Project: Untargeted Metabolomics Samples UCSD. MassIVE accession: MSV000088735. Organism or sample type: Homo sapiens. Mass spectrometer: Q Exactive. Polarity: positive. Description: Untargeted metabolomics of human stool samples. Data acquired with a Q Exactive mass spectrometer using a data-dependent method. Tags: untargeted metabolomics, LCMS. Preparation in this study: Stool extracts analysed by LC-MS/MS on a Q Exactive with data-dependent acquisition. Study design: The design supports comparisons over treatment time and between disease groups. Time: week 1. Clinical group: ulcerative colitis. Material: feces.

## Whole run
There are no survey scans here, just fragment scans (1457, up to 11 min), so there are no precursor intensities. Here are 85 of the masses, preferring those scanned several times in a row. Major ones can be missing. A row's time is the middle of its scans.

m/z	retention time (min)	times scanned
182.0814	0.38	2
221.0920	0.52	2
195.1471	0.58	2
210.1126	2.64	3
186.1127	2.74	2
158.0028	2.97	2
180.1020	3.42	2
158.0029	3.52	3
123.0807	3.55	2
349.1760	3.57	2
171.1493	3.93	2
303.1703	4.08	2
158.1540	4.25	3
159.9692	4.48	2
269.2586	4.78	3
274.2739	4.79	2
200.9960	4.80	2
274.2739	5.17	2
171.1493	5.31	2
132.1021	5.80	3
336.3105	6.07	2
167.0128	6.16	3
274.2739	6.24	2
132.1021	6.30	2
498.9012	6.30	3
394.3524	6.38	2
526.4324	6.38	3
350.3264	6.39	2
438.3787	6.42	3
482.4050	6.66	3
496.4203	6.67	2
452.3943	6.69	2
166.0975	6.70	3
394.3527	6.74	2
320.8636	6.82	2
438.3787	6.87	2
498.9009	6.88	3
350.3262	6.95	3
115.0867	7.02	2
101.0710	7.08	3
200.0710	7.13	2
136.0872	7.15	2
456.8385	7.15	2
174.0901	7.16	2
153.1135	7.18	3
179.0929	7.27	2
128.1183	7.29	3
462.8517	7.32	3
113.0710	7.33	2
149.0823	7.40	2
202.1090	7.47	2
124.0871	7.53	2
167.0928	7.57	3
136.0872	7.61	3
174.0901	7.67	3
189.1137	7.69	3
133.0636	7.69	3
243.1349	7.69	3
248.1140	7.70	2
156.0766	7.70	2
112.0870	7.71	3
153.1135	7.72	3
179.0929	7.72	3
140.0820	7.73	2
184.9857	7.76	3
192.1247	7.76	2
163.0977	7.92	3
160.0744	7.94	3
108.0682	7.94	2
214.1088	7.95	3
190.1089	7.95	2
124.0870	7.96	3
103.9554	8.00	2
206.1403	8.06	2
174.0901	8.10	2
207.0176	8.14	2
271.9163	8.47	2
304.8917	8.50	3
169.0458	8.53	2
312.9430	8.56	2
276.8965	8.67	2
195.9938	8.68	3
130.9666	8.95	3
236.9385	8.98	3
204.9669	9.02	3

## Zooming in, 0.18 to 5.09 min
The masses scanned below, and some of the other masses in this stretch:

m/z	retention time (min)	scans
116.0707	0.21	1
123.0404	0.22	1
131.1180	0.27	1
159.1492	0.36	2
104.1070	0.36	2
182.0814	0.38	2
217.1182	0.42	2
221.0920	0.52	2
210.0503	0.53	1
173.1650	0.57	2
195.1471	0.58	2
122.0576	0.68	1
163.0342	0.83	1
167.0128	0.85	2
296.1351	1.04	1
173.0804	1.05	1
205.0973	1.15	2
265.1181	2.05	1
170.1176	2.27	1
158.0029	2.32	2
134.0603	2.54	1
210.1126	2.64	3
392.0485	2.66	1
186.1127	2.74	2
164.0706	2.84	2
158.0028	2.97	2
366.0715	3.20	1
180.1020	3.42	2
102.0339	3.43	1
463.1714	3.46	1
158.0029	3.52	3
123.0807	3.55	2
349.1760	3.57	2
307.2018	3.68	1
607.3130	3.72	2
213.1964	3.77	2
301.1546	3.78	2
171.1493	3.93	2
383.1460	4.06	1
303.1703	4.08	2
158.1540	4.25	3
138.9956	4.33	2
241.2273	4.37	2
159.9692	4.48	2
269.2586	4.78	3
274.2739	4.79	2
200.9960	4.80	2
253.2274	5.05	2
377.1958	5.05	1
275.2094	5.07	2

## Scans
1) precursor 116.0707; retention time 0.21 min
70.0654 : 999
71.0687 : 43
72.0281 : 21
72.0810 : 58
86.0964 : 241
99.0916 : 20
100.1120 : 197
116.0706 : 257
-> C5H10NO2+; most likely C5H9NO2 as [M+H]+. No structure assigned. Estimated probability 0.95. Class: Carboxylic acids and derivatives.
Ranked candidates for C5H9NO2 [M+H]+: 0.16 Proline, O=C(O)C1CCCN1 | 0.11 Allylglycine, C=CCC(N)C(=O)O | 0.06 4-methylazetidine-2-carboxylic acid, CC1CC(C(=O)O)N1 | 0.03 2-(prop-1-enylamino)acetic acid, CC=CNCC(=O)O | 0.64 other
Peak assignments: m/z 116.0706 C5H10NO2+ precursor | m/z 72.0810 C4H10N+ (CO2 lost) | m/z 70.0654 C4H8N+ (CH2O2 lost)

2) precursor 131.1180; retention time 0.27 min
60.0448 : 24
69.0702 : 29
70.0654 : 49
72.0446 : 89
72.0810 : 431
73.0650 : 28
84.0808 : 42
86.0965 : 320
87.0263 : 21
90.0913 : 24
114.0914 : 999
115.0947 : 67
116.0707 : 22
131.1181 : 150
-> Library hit: N-acetylputrescine; C6H14N2O; [M+H]+; CC(=O)NCCCCN. Class: Carboximidic acids and derivatives.
Peak assignments: m/z 131.1181 C6H15N2O+ precursor | m/z 114.0914 C6H12NO+ (NH3 lost) | m/z 86.0965 C5H12N+ (CH3NO lost) | m/z 84.0808 C5H10N+ (CH5NO lost) | m/z 72.0810 C4H10N+ (C2H5NO lost) | m/z 72.0446 C3H6NO+ (C3H9N lost) | m/z 60.0448 C2H6NO+ (C4H9N lost)

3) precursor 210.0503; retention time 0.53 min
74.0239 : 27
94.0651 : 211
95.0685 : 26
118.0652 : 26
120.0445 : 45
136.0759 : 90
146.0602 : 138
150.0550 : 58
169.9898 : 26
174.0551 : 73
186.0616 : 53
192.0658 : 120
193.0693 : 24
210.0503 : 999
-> By mass alone: 74.0239 C2H4NO2+.

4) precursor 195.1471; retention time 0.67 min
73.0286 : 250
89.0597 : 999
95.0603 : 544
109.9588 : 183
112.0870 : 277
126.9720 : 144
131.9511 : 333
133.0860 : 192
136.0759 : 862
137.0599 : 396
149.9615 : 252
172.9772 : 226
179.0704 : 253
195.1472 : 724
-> The ion is C9H20N2NaO+. This ion alone may not settle the call. Much of the strong signal is not assigned to this ion.

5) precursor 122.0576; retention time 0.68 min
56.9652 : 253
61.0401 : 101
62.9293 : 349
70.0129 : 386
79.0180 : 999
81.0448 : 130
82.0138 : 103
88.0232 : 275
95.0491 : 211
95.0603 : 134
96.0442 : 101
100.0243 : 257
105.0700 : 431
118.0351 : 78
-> C7H8NO+; most likely C7H7NO as [M+H]+. No structure assigned.

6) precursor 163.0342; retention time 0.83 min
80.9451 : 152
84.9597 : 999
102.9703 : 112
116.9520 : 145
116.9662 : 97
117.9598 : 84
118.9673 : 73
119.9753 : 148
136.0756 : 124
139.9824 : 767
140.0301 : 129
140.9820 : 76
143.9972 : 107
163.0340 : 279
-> Reads as inorganic or metal-containing ion. Estimated probability 0.80.

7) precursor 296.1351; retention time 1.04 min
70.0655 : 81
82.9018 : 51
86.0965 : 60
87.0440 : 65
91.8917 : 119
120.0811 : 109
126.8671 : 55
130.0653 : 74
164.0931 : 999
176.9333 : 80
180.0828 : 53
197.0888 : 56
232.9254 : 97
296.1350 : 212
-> C12H18N5O4+; most likely C12H17N5O4 as [M+H]+. No structure assigned. Estimated probability 0.70. Class: Purine nucleosides.
Ranked candidates for C12H17N5O4 [M+H]+: 0.33 N6,N6-Dimethyladenosine, CN(C)c1ncnc2c1ncn2C1OC(CO)C(O)C1O | 0.04 n6-ethyladenosine, CCNc1ncnc2c1ncn2C1OC(CO)C(O)C1O | 0.63 other
Peak assignments: m/z 296.1350 C12H18N5O4+ precursor | m/z 164.0931 C7H10N5+ | m/z 130.0653 C9H8N+ | m/z 120.0811 C8H10N+ | m/z 87.0440 C4H7O2+ | m/z 86.0965 C5H12N+ | m/z 70.0655 C4H8N+

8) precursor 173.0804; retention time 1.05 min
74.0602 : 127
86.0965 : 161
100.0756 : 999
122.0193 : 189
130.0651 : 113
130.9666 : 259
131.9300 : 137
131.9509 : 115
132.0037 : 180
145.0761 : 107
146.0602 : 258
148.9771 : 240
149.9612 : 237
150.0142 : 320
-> By mass alone: 145.0761 C9H9N2+, 130.0651 C9H8N+, 100.0756 C5H10NO+.

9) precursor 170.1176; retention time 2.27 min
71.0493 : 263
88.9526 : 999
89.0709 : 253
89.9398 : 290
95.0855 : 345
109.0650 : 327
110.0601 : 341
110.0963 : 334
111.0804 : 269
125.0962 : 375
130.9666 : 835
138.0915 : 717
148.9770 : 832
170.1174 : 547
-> Best ion formula, uncertain: C9H16NO2+. Estimated probability 0.54.
Peak assignments: m/z 170.1174 C9H16NO2+ precursor | m/z 138.0915 C8H12NO+ (CH4O lost) | m/z 125.0962 C8H13O+ (CH3NO lost) | m/z 111.0804 C7H11O+ (C2H5NO lost) | m/z 110.0963 C7H12N+ (C2H4O2 lost) | m/z 110.0601 C6H8NO+ (C3H8O lost) | m/z 109.0650 C7H9O+ (C2H7NO lost) | m/z 95.0855 C7H11+ (C2H5NO2 lost) | m/z 71.0493 C4H7O+ (C5H9NO lost)

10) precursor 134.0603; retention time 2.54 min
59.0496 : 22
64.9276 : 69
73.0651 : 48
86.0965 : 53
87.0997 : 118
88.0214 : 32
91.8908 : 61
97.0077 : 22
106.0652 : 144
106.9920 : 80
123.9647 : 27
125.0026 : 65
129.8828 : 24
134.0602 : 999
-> C8H8NO+; most likely C8H7NO as [M+H]+. No structure assigned.

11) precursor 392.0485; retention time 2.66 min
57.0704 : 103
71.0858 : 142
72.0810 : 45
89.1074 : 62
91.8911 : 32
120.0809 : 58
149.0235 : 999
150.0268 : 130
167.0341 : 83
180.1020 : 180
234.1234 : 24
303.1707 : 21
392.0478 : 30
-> By mass alone: 120.0809 C8H10N+, 89.1074 C4H13N2+, 71.0858 C5H11+, 57.0704 C4H9+. Formula candidates: C12H15N3O10P+, score 0.32.

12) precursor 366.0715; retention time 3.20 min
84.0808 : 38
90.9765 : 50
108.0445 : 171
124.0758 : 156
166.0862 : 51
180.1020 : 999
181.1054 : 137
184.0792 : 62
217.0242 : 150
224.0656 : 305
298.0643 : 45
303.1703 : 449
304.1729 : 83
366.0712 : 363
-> Best ion formula, uncertain: C16H14F2N3O3S+. This ion alone may not settle the call.

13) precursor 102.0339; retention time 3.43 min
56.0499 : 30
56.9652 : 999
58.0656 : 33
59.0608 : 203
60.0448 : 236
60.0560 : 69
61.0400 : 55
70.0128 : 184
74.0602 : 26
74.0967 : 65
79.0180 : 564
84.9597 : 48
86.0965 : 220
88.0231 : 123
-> Unknown.

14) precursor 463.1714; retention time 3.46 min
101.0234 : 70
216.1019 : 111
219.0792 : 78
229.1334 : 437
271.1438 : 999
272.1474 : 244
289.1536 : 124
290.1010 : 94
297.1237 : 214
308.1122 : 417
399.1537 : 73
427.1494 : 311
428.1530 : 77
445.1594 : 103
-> Losses from the precursor: 2 H2O to 427.1494. By mass alone: 101.0234 C4H5O3+.

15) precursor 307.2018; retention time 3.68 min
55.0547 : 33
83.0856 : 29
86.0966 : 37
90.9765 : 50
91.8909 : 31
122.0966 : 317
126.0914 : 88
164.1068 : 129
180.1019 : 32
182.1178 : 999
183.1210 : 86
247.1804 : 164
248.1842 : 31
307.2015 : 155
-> C17H27N2O3+; most likely C17H26N2O3 as [M+H]+. No structure assigned. Estimated probability 0.79.
Peak assignments: m/z 307.2015 C17H27N2O3+ precursor | m/z 247.1804 C15H23N2O+ (C2H4O2 lost) | m/z 182.1178 C10H16NO2+ | m/z 164.1068 C10H14NO+ | m/z 126.0914 C7H12NO+ | m/z 122.0966 C8H12N+

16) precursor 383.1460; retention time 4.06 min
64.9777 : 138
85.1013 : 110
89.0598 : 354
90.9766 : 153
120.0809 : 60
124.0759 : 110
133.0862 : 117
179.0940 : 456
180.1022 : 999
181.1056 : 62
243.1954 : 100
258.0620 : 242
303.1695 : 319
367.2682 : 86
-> By mass alone: 133.0862 C6H13O3+, 124.0759 C7H10NO+, 120.0809 C8H10N+, 89.0598 C4H9O2+, 85.1013 C6H13+.

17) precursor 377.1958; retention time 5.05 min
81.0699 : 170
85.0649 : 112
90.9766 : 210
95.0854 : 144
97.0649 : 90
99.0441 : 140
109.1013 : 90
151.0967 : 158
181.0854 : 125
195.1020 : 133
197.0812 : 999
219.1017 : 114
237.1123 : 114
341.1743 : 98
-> Best ion formula, uncertain: C21H29O6+. Estimated probability 0.75.
Peak assignments: m/z 341.1743 C21H25O4+ (2 H2O lost) | m/z 237.1123 C13H17O4+ | m/z 219.1017 C13H15O3+ | m/z 197.0812 C10H13O4+ | m/z 195.1020 C11H15O3+ | m/z 181.0854 C10H13O3+ | m/z 151.0967 C6H15O4+ | m/z 109.1013 C8H13+ | m/z 99.0441 C5H7O2+ | m/z 97.0649 C6H9O+ | m/z 95.0854 C7H11+ | m/z 85.0649 C5H9O+ | m/z 81.0699 C6H9+

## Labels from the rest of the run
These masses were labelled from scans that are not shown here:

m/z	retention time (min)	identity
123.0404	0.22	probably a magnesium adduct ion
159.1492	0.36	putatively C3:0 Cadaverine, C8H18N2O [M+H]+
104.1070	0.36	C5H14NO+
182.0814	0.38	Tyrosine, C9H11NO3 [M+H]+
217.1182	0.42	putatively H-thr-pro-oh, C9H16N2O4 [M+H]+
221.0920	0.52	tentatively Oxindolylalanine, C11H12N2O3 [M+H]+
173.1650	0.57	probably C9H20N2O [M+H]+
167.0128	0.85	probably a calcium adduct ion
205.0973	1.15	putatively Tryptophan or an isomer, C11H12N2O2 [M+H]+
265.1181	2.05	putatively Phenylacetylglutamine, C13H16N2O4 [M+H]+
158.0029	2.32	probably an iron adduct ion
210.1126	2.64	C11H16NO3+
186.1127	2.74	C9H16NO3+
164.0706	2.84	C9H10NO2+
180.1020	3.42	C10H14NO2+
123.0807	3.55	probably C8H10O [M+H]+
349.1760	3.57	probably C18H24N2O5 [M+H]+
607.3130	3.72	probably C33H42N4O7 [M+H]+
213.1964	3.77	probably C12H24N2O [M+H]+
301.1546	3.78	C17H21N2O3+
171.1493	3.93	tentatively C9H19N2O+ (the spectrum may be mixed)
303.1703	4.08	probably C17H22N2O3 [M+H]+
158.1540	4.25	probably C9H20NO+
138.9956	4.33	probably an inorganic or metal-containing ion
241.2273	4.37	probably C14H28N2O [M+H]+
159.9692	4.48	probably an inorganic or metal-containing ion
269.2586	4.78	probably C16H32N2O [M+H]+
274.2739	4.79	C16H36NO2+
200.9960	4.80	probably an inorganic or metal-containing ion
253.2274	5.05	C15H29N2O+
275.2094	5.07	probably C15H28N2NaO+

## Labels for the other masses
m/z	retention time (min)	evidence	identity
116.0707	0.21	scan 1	probably C5H9NO2 [M+H]+
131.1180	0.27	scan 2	putatively N-acetylputrescine, C6H14N2O [M+H]+
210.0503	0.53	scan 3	unknown
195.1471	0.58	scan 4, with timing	probably [M+Na]+ of the molecule that gives 173.1650 (C9H20N2O)
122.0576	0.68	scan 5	probably C7H7NO [M+H]+
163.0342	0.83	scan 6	probably an inorganic or metal-containing ion
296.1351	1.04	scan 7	probably C12H17N5O4 [M+H]+
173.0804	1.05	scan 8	unknown
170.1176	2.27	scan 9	tentatively C9H16NO2+
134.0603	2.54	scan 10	probably C8H7NO [M+H]+
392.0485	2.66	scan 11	unknown
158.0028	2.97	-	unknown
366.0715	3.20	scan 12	tentatively C16H14F2N3O3S+
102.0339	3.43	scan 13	unknown
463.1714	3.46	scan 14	unknown
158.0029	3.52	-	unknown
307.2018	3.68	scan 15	probably C17H26N2O3 [M+H]+
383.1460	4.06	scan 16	unknown
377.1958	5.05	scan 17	tentatively C21H29O6+

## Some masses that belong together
- At 0.57 min, 2 masses probably come from one molecule, C9H20N2O: 173.1650 [M+H]+ and 195.1471 [M+Na]+.